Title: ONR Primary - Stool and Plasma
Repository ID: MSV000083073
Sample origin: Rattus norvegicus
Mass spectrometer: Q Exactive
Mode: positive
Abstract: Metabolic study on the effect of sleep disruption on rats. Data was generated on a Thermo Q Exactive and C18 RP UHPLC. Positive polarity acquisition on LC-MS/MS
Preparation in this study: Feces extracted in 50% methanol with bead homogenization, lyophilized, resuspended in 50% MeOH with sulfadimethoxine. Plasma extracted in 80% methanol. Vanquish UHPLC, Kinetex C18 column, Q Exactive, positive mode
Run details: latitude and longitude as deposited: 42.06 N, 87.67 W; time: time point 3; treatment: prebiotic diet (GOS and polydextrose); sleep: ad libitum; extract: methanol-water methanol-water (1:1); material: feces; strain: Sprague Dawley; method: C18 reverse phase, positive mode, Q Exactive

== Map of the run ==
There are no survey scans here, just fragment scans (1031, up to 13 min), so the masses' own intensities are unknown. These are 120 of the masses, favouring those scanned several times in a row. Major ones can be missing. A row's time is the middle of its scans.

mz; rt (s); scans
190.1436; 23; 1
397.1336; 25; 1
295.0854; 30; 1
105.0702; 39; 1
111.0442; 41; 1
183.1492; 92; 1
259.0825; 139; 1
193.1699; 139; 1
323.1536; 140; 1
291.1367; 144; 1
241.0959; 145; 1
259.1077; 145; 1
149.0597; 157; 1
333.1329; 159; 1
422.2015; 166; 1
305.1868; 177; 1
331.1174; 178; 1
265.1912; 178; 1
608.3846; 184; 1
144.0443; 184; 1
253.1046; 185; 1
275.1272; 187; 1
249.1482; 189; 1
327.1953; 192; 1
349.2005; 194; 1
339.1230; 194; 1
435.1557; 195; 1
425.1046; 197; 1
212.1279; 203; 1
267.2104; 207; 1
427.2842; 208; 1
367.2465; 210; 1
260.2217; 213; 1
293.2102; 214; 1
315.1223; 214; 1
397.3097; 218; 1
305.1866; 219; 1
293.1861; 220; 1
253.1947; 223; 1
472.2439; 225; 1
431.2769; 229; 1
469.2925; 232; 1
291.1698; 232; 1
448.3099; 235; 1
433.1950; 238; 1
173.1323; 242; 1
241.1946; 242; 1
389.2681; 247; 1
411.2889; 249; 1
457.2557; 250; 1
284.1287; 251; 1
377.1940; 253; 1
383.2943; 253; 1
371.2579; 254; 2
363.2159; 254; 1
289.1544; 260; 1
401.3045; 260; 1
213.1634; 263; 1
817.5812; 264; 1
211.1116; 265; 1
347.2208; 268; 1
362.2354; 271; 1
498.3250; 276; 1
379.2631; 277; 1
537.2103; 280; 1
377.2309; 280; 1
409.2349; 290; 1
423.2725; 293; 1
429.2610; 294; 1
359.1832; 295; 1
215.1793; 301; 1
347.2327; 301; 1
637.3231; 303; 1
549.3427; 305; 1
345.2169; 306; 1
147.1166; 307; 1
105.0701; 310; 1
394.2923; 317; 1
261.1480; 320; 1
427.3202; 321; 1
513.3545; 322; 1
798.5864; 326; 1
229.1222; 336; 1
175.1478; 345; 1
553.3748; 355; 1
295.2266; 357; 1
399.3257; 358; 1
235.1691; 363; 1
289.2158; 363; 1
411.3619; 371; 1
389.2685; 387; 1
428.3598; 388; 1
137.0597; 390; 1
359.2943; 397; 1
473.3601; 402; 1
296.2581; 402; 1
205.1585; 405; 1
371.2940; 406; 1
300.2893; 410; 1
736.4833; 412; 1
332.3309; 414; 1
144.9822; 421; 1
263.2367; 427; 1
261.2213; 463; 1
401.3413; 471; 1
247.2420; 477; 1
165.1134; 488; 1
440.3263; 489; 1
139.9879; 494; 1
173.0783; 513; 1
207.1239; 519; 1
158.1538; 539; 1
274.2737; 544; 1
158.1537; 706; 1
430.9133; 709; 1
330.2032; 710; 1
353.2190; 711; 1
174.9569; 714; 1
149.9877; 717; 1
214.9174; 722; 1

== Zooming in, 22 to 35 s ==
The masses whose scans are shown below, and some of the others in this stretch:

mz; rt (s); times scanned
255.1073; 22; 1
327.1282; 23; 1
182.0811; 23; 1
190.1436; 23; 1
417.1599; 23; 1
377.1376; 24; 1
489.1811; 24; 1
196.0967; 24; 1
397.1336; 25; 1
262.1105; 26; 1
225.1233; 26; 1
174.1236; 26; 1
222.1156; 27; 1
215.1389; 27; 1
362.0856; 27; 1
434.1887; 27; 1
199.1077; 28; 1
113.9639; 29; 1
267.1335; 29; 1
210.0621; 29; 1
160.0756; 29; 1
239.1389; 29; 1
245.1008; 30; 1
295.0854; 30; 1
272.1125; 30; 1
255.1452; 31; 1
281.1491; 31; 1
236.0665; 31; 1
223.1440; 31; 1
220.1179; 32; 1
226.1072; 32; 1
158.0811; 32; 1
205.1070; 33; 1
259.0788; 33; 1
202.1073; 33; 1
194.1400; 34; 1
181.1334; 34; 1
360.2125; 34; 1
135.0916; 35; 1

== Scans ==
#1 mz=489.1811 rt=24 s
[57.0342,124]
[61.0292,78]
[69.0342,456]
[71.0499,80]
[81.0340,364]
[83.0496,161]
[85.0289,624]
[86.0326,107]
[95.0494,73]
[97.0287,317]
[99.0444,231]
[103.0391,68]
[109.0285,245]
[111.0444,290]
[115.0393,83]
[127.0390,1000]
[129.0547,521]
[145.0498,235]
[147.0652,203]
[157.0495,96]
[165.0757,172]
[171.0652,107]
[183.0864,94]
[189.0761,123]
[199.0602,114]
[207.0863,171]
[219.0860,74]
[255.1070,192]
Ion C18H33O15+, likely [M+H]+ of C18H32O15; structure open. (p = 0.95).
Fragment ions: 255.1070: C9H19O8+; 219.0860: C9H15O6+; 207.0863: C8H15O6+; 199.0602: C9H11O5+; 189.0761: C8H13O5+; 183.0864: C6H15O6+; 171.0652: C8H11O4+; 165.0757: C6H13O5+; 157.0495: C7H9O4+; 147.0652: C6H11O4+; 145.0498: C6H9O4+; 129.0547: C6H9O3+; 127.0390: C6H7O3+; 115.0393: C5H7O3+; 111.0444: C6H7O2+; 109.0285: C6H5O2+; 103.0391: C4H7O3+; 99.0444: C5H7O2+; 97.0287: C5H5O2+; 95.0494: C6H7O+; 85.0289: C4H5O2+; 83.0496: C5H7O+; 81.0340: C5H5O+; 71.0499: C4H7O+; 69.0342: C4H5O+; 61.0292: C2H5O2+; 57.0342: C3H5O+

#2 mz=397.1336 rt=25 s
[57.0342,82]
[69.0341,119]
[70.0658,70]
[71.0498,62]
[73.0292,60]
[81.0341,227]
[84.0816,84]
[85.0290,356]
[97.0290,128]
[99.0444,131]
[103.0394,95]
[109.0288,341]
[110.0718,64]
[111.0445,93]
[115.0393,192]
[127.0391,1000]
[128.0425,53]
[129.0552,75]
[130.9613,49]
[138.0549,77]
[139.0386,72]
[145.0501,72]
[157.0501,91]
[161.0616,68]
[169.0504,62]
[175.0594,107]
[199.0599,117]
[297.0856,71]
Ion formula probably C15H25O12+. (p = 0.79).
Fragment ions: 199.0599: C9H11O5+ (loss of C6H14O7); 175.0594: C7H11O5+; 169.0504: C8H9O4+; 157.0501: C7H9O4+; 145.0501: C6H9O4+; 139.0386: C7H7O3+; 129.0552: C6H9O3+; 127.0391: C6H7O3+; 115.0393: C5H7O3+; 111.0445: C6H7O2+; 109.0288: C6H5O2+; 103.0394: C4H7O3+; 99.0444: C5H7O2+; 97.0290: C5H5O2+; 85.0290: C4H5O2+; 81.0341: C5H5O+; 73.0292: C3H5O2+; 71.0498: C4H7O+; 69.0341: C4H5O+; 57.0342: C3H5O+

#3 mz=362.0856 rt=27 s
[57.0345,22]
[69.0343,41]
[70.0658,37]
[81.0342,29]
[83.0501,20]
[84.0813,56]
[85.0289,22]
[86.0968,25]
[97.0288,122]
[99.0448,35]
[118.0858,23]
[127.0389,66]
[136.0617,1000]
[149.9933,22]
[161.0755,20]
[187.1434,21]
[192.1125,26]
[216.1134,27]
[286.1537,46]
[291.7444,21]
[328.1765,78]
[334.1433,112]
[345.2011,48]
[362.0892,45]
Ion C11H17N5O7P+, likely [M+H]+ of C11H16N5O7P; structure open. (p = 0.94).
Chance of each structure for C11H16N5O7P [M+H]+: 0.21 COP(=O)(O)OCC1OC(n2cnc3c(N)ncnc32)C(O)C1O; 0.04 2'-O-methyladenosine 5'-monophosphate, COC1C(O)C(COP(=O)(O)O)OC1n1cnc2c(N)ncnc21; 0.75 other
Fragment ions: 362.0892: C11H17N5O7P+ precursor; 136.0617: C5H6N5+; 127.0389: C6H7O3+; 97.0288: C5H5O2+; 84.0813: C5H10N+; 69.0343: C4H5O+

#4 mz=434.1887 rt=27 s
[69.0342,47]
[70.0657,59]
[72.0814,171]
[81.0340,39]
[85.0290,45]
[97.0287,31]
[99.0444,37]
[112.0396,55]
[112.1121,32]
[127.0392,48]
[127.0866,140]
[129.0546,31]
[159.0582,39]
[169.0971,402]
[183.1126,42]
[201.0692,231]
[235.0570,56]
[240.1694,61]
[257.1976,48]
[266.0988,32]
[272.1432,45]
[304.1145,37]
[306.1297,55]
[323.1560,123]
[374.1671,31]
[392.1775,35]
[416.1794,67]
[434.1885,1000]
Ion C17H32N5O4S2+, likely [M+H]+ of C17H31N5O4S2; structure open. (p = 0.86).
Fragment ions: 434.1885: C17H32N5O4S2+ precursor; 416.1794: C17H30N5O3S2+ (loss of H2O); 374.1671: C15H28N5O2S2+ (loss of C2H4O2); 304.1145: C12H22N3O2S2+ (loss of C5H10N2O2); 272.1432: C12H22N3O2S+ (loss of C5H10N2O2S); 266.0988: C9H20N3O2S2+ (loss of C8H12N2O2); 257.1976: C12H25N4O2+ (loss of C5H7NO2S2); 183.1126: C9H15N2O2+; 169.0971: C8H13N2O2+; 159.0582: C6H11N2OS+; 129.0546: C6H9O3+; 127.0866: C6H11N2O+; 127.0392: C6H7O3+; 112.1121: C7H14N+; 112.0396: C5H6NO2+; 99.0444: C5H7O2+; 97.0287: C5H5O2+; 85.0290: C4H5O2+; 81.0340: C5H5O+; 72.0814: C4H10N+; 70.0657: C4H8N+; 69.0342: C4H5O+

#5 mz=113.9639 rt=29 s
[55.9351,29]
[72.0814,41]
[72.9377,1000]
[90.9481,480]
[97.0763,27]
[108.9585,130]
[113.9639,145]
Likely iron adduct ion: FeC2H4NO+. (p = 0.97)

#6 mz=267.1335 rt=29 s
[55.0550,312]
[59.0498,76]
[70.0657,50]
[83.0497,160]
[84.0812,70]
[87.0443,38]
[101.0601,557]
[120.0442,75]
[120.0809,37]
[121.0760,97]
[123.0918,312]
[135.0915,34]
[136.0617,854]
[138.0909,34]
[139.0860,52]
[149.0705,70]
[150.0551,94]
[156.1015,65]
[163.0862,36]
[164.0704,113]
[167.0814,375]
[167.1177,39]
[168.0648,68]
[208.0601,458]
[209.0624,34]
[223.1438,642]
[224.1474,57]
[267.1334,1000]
Ion formula probably C13H19N2O4+. This scan alone may not settle the call. (p = 0.80).
Fragment ions: 267.1334: C13H19N2O4+ precursor; 223.1438: C12H19N2O2+ (loss of CO2); 208.0601: C10H10NO4+ (loss of C3H9N); 168.0648: C8H10NO3+ (loss of C5H9NO); 167.1177: C9H15N2O+ (loss of C4H4O3); 167.0814: C8H11N2O2+ (loss of C5H8O2); 164.0704: C9H10NO2+ (loss of C4H9NO2); 163.0862: C9H11N2O+ (loss of C4H8O3); 156.1015: C8H14NO2+ (loss of C5H5NO2); 150.0551: C8H8NO2+ (loss of C5H11NO2); 149.0705: C8H9N2O+ (loss of C5H10O3); 139.0860: C7H11N2O+ (loss of C6H8O3); 123.0918: C7H11N2+ (loss of C6H8O4); 121.0760: C7H9N2+ (loss of C6H10O4); 120.0809: C8H10N+ (loss of C5H9NO4); 120.0442: C7H6NO+ (loss of C6H13NO3); 101.0601: C5H9O2+ (loss of C8H10N2O2); 87.0443: C4H7O2+ (loss of C9H12N2O2); 84.0812: C5H10N+ (loss of C8H9NO4); 83.0497: C5H7O+ (loss of C8H12N2O3); 70.0657: C4H8N+ (loss of C9H11NO4); 59.0498: C3H7O+; 55.0550: C4H7+

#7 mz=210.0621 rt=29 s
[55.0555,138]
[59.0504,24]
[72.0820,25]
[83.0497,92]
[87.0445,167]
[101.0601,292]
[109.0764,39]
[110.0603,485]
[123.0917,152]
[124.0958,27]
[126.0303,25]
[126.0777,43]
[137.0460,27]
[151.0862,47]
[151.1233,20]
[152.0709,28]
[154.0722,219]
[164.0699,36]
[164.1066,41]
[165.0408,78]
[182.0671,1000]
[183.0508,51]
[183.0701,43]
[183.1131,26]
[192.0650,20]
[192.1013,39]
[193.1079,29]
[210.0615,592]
Ion C7H8N5O3+, likely [M+H]+ of C7H7N5O3; structure open. (p = 0.88).
Chance of each structure for C7H7N5O3 [M+H]+: 0.19 2-amino-8-methyl-3,5-dihydropteridine-4,6,7-trione, Cn1c(=O)c(=O)[nH]c2c(=O)[nH]c(N)nc21; 0.08 2-amino-3-methyl-5,8-dihydropteridine-4,6,7-trione, Cn1c(N)nc2[nH]c(=O)c(=O)[nH]c2c1=O; 0.03 Taylorflavin A, Cn1nc2[nH]c(=O)n(C)c(=O)c2nc1=O; 0.70 other
Fragment ions: 210.0615: C7H8N5O3+ precursor; 183.0508: C6H7N4O3+ (loss of HCN); 182.0671: C6H8N5O2+ (loss of CO); 165.0408: C6H5N4O2+ (loss of CH3NO); 154.0722: C5H8N5O+ (loss of C2O2); 87.0445: C4H7O2+ (loss of C3HN5O)

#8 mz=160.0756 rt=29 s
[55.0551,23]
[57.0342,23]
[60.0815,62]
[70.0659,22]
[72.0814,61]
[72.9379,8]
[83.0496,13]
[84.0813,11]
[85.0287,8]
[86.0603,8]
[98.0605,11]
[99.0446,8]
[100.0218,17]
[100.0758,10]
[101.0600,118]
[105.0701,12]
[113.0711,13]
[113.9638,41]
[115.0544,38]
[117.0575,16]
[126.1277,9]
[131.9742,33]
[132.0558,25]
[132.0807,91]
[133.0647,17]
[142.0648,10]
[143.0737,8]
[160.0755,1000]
Ion C10H10NO+, likely [M+H]+ of C10H9NO; structure open.

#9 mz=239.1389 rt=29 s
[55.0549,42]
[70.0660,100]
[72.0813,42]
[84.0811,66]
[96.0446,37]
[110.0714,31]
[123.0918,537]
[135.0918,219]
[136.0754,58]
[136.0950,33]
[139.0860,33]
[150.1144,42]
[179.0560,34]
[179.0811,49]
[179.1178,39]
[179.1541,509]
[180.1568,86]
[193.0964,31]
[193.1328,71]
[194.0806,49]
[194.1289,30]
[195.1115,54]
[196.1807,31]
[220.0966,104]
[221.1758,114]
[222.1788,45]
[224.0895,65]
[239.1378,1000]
Ion formula probably C12H19N2O3+. (p = 0.78).
Fragment ions: 239.1378: C12H19N2O3+ precursor; 194.0806: C10H12NO3+ (loss of C2H7N); 193.1328: C11H17N2O+ (loss of CH2O2); 193.0964: C10H13N2O2+ (loss of C2H6O); 179.1178: C10H15N2O+ (loss of C2H4O2); 179.0811: C9H11N2O2+ (loss of C3H8O); 139.0860: C7H11N2O+ (loss of C5H8O2); 136.0754: C8H10NO+ (loss of C4H9NO2); 135.0918: C8H11N2+ (loss of C4H8O3); 123.0918: C7H11N2+ (loss of C5H8O3); 96.0446: C5H6NO+ (loss of C7H13NO2); 84.0811: C5H10N+ (loss of C7H9NO3); 72.0813: C4H10N+ (loss of C8H9NO3); 70.0660: C4H8N+ (loss of C8H11NO3); 55.0549: C4H7+ (loss of C8H12N2O3)

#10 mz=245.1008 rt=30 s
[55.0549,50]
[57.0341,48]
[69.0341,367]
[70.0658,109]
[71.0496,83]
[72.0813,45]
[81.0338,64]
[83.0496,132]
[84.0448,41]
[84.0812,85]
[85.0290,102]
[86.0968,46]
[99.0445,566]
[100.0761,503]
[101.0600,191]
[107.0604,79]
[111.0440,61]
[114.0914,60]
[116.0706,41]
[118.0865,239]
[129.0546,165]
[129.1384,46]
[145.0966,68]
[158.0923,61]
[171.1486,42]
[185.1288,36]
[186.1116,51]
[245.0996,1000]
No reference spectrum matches. Formula: undetermined. Low-mass fragments fit 129.0546 C6H9O3+, 116.0706 C5H10NO2+, 114.0914 C6H12NO+, 111.0440 C6H7O2+, 107.0604 C6H7N2+, 101.0600 C5H9O2+, 100.0761 C5H10NO+, 99.0445 C5H7O2+, 86.0968 C5H12N+, 85.0290 C4H5O2+, 84.0812 C5H10N+, 84.0448 C4H6NO+, 83.0496 C5H7O+, 81.0338 C5H5O+, 72.0813 C4H10N+, 71.0496 C4H7O+.

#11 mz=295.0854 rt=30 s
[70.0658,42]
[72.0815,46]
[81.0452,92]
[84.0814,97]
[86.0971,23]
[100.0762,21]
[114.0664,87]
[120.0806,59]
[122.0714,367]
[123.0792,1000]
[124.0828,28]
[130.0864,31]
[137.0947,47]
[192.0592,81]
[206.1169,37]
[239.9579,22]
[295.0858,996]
Ion C12H15N4O3S+, likely [M+H]+ of C12H14N4O3S; structure open. (p = 0.71).
Chance of each structure for C12H14N4O3S [M+H]+: 0.13 Cc1ncc(Cn2c(C)c(CC(=O)O)sc2=O)c(N)n1 (in silico); 0.87 other
Fragment ions: 295.0858: C12H15N4O3S+ precursor; 192.0592: C9H10N3S+ (loss of C3H5NO3); 123.0792: C6H9N3+•; 122.0714: C6H8N3+ (loss of C6H7NO3S); 120.0806: C8H10N+ (loss of C4H5N3O3S); 114.0664: C4H8N3O+ (loss of C8H7NO2S); 84.0814: C5H10N+; 81.0452: C4H5N2+; 72.0815: C4H10N+; 70.0658: C4H8N+

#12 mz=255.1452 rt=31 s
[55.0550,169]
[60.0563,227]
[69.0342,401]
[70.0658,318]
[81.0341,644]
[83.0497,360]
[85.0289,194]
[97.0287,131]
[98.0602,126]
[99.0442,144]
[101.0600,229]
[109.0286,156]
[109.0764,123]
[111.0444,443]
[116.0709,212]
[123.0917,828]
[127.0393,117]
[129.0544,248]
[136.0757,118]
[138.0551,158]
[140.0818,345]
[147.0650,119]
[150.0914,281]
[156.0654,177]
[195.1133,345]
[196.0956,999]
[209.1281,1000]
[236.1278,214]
Ion formula probably C11H19N4O3+. (p = 0.69).
Fragment ions: 236.1278: C11H16N4O2+•; 196.0956: C8H12N4O2+•; 195.1133: C10H15N2O2+ (loss of CH4N2O); 156.0654: C7H10NO3+ (loss of C4H9N3); 150.0914: C9H12NO+ (loss of C2H7N3O2); 140.0818: C6H10N3O+ (loss of C5H9NO2); 138.0551: C7H8NO2+ (loss of C4H11N3O); 136.0757: C8H10NO+ (loss of C3H9N3O2); 129.0544: C6H9O3+ (loss of C5H10N4); 127.0393: C6H7O3+ (loss of C5H12N4); 123.0917: C7H11N2+ (loss of C4H8N2O3); 116.0709: C5H10NO2+ (loss of C6H9N3O); 111.0444: C6H7O2+ (loss of C5H12N4O); 109.0764: C6H9N2+ (loss of C5H10N2O3); 109.0286: C6H5O2+ (loss of C5H14N4O); 101.0600: C5H9O2+ (loss of C6H10N4O); 99.0442: C5H7O2+ (loss of C6H12N4O); 98.0602: C5H8NO+ (loss of C6H11N3O2); 97.0287: C5H5O2+ (loss of C6H14N4O); 85.0289: C4H5O2+ (loss of C7H14N4O); 83.0497: C5H7O+ (loss of C6H12N4O2); 81.0341: C5H5O+ (loss of C6H14N4O2); 70.0658: C4H8N+ (loss of C7H11N3O3); 69.0342: C4H5O+ (loss of C7H14N4O2); 55.0550: C4H7+

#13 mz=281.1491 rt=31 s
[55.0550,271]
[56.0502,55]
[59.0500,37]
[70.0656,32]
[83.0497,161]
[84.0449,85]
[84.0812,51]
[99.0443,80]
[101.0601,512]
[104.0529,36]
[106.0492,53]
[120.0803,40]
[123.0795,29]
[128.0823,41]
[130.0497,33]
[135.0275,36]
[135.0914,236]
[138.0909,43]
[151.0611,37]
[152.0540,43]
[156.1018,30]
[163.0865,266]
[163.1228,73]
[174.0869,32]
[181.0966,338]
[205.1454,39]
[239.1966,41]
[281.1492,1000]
Ion formula C14H21N2O4+; adduct and structure open. (p = 0.95). Likely class: Carboxylic acids and derivatives. This scan alone may not settle the call.
Fragment ions: 281.1492: C14H21N2O4+ precursor; 181.0966: C9H13N2O2+ (loss of C5H8O2); 163.1228: C10H15N2+ (loss of C4H6O4); 163.0865: C9H11N2O+ (loss of C5H10O3); 156.1018: C8H14NO2+ (loss of C6H7NO2); 138.0909: C8H12NO+ (loss of C6H9NO3); 135.0914: C8H11N2+ (loss of C6H10O4); 130.0497: C5H8NO3+ (loss of C9H13NO); 120.0803: C8H10N+ (loss of C6H11NO4); 106.0492: C3H8NO3+ (loss of C11H13NO); 101.0601: C5H9O2+ (loss of C9H12N2O2); 99.0443: C5H7O2+ (loss of C9H14N2O2); 84.0812: C5H10N+ (loss of C9H11NO4); 84.0449: C4H6NO+ (loss of C10H15NO3); 83.0497: C5H7O+ (loss of C9H14N2O3); 70.0656: C4H8N+; 59.0500: C3H7O+; 56.0502: C3H6N+; 55.0550: C4H7+

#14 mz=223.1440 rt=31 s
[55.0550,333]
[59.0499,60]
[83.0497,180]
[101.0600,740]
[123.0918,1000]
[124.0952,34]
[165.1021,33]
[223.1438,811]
Ion formula probably C12H19N2O2+. (p = 0.84).
Fragment ions: 223.1438: C12H19N2O2+ precursor; 123.0918: C7H11N2+ (loss of C5H8O2); 101.0600: C5H9O2+ (loss of C7H10N2); 83.0497: C5H7O+ (loss of C7H12N2O); 59.0499: C3H7O+ (loss of C9H12N2O); 55.0550: C4H7+ (loss of C8H12N2O2)

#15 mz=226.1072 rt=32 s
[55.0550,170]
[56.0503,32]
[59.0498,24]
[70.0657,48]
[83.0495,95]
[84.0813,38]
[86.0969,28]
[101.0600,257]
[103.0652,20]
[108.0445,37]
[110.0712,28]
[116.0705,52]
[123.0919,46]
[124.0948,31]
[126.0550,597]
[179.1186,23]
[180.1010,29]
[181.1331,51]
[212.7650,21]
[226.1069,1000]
Ion C11H16NO4+, likely [M+H]+ of C11H15NO4; structure open. (p = 0.89).
Chance of each structure for C11H15NO4 [M+H]+: 0.09 5-(3-hydroxy-2-methyl-4-oxo-1-pyridinyl)pentanoic acid, Cc1c(O)c(=O)ccn1CCCCC(=O)O; 0.05 Cc1cc(O)cc(=O)n1CCCCC(=O)O (in silico); 0.86 other
Fragment ions: 226.1069: C11H16NO4+ precursor; 126.0550: C6H8NO2+ (loss of C5H8O2); 116.0705: C5H10NO2+ (loss of C6H6O2); 108.0445: C6H6NO+ (loss of C5H10O3); 101.0600: C5H9O2+ (loss of C6H7NO2); 86.0969: C5H12N+ (loss of C6H4O4); 84.0813: C5H10N+ (loss of C6H6O4); 83.0495: C5H7O+ (loss of C6H9NO3); 70.0657: C4H8N+ (loss of C7H8O4); 59.0498: C3H7O+ (loss of C8H9NO3); 56.0503: C3H6N+ (loss of C8H10O4); 55.0550: C4H7+ (loss of C7H9NO4)

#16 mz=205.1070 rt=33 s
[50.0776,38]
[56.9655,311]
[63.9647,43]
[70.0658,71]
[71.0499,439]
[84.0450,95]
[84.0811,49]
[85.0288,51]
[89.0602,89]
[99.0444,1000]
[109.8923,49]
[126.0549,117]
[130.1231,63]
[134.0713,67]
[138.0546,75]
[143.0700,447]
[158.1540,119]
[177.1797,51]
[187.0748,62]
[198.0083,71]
[M+H]+ of C9H16O5; best candidate, uncertain: 2-(2-hydroxyethoxy)ethyl 4-oxopentanoate, CC(=O)CCC(=O)OCCOCCO. (p = 0.62).
Chance of each structure for C9H16O5 [M+H]+: 0.62 2-(2-hydroxyethoxy)ethyl 4-oxopentanoate, CC(=O)CCC(=O)OCCOCCO; 0.38 other
Fragment ions: 143.0700: C7H11O3+ (loss of C2H6O2); 99.0444: C5H7O2+ (loss of C4H10O3); 89.0602: C4H9O2+ (loss of C5H8O3); 85.0288: C4H5O2+ (loss of C5H12O3); 71.0499: C4H7O+ (loss of C5H10O4)

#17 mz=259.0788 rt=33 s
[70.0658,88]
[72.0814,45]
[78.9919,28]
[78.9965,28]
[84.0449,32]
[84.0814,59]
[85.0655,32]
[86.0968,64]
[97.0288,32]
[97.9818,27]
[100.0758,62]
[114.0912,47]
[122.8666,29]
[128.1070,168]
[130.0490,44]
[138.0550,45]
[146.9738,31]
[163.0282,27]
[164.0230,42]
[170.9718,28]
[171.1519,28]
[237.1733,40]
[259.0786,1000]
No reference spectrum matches. Formula: undetermined. Low-mass fragments fit 138.0550 C7H8NO2+, 100.0758 C5H10NO+, 97.0288 C5H5O2+, 84.0814 C5H10N+, 84.0449 C4H6NO+. Possible markers: 84.0814 (lysine or pipecolate immonium), 84.0449 (glutamate or glutamine fragment).

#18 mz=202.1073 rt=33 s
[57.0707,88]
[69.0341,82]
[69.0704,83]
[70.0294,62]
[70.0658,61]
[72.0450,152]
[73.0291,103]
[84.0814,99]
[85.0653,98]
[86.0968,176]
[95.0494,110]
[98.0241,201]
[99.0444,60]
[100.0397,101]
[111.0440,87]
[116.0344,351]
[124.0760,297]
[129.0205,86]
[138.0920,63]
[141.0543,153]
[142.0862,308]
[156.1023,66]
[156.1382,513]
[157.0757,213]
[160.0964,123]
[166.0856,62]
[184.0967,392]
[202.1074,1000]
Likely pantothenic acid, CC(C)(CO)C(O)C(=O)NCCC(=O)O (C9H17NO5, [M+H-H2O]+). (p = 0.82).
Chance of each structure for C9H17NO5 [M+H-H2O]+: 0.82 pantothenic acid, CC(C)(CO)C(O)C(=O)NCCC(=O)O; 0.18 other
Fragment ions: 202.1074: C9H16NO4+ precursor; 184.0967: C9H14NO3+ (loss of H2O); 166.0856: C9H12NO2+ (loss of 2 H2O); 160.0964: C7H14NO3+ (loss of C2H2O); 156.1023: C8H14NO2+ (loss of CH2O2); 142.0862: C7H12NO2+ (loss of C2H4O2); 141.0543: C7H9O3+ (loss of C2H7NO); 138.0920: C8H12NO+ (loss of CH2O2 + H2O); 124.0760: C7H10NO+ (loss of C2H6O3); 116.0344: C4H6NO3+ (*C(=O)NCCC(=O)O); 111.0440: C6H7O2+ (loss of C3H9NO2); 100.0397: C4H6NO2+ (loss of C5H10O2); 99.0444: C5H7O2+ (loss of C4H9NO2); 98.0241: C4H4NO2+ (loss of C5H12O2); 95.0494: C6H7O+ (loss of C3H9NO3); 86.0968: C5H12N+ (loss of C4H4O4); 85.0653: C5H9O+ (loss of C4H7NO3); 84.0814: C5H10N+ (loss of C4H6O4); 73.0291: C3H5O2+ (loss of C6H11NO2); 72.0450: C3H6NO+ (loss of C6H10O3); 70.0658: C4H8N+ (loss of C5H8O4); 70.0294: C3H4NO+ (loss of C6H12O3); 69.0704: C5H9+ (loss of C4H7NO4); 69.0341: C4H5O+ (loss of C5H11NO3); 57.0707: C4H9+ (loss of C5H7NO4)

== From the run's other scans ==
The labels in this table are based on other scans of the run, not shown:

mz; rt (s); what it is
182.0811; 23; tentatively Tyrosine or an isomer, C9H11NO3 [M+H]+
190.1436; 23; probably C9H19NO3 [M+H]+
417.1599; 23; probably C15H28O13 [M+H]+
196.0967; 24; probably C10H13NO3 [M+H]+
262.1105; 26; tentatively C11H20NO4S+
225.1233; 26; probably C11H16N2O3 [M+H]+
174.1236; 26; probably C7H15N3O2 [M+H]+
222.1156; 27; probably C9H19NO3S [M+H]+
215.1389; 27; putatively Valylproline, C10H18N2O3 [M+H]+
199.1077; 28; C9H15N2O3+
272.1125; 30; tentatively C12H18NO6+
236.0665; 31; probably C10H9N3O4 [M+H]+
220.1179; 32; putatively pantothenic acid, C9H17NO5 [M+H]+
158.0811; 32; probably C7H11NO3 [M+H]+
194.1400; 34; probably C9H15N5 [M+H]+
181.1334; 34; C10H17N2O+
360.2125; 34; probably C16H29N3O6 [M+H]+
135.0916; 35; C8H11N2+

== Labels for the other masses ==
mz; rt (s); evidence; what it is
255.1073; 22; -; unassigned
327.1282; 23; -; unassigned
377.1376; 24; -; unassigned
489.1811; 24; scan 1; probably C18H32O15 [M+H]+
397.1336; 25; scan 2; tentatively C15H25O12+
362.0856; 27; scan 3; probably C11H16N5O7P [M+H]+
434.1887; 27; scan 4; probably C17H31N5O4S2 [M+H]+
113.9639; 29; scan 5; probably an iron adduct ion
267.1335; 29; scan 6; tentatively C13H19N2O4+
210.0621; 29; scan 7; probably C7H7N5O3 [M+H]+
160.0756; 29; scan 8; probably C10H9NO [M+H]+
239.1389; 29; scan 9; tentatively C12H19N2O3+
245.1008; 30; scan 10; unassigned
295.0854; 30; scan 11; probably C12H14N4O3S [M+H]+
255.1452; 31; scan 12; tentatively C11H19N4O3+
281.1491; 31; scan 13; probably C14H21N2O4+
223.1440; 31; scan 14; tentatively C12H19N2O2+
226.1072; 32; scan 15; probably C11H15NO4 [M+H]+
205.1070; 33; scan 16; tentatively 2-(2-hydroxyethoxy)ethyl 4-oxopentanoate, C9H16O5 [M+H]+, usually a lab contaminant
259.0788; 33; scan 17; unassigned
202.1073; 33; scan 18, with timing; probably [M+H-H2O]+ of the molecule that gives 220.1179 (putatively pantothenic acid)

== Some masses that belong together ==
- At 32 s, 2 masses probably come from one molecule, putatively pantothenic acid (C9H17NO5): 220.1179 [M+H]+ and 202.1073 [M+H-H2O]+.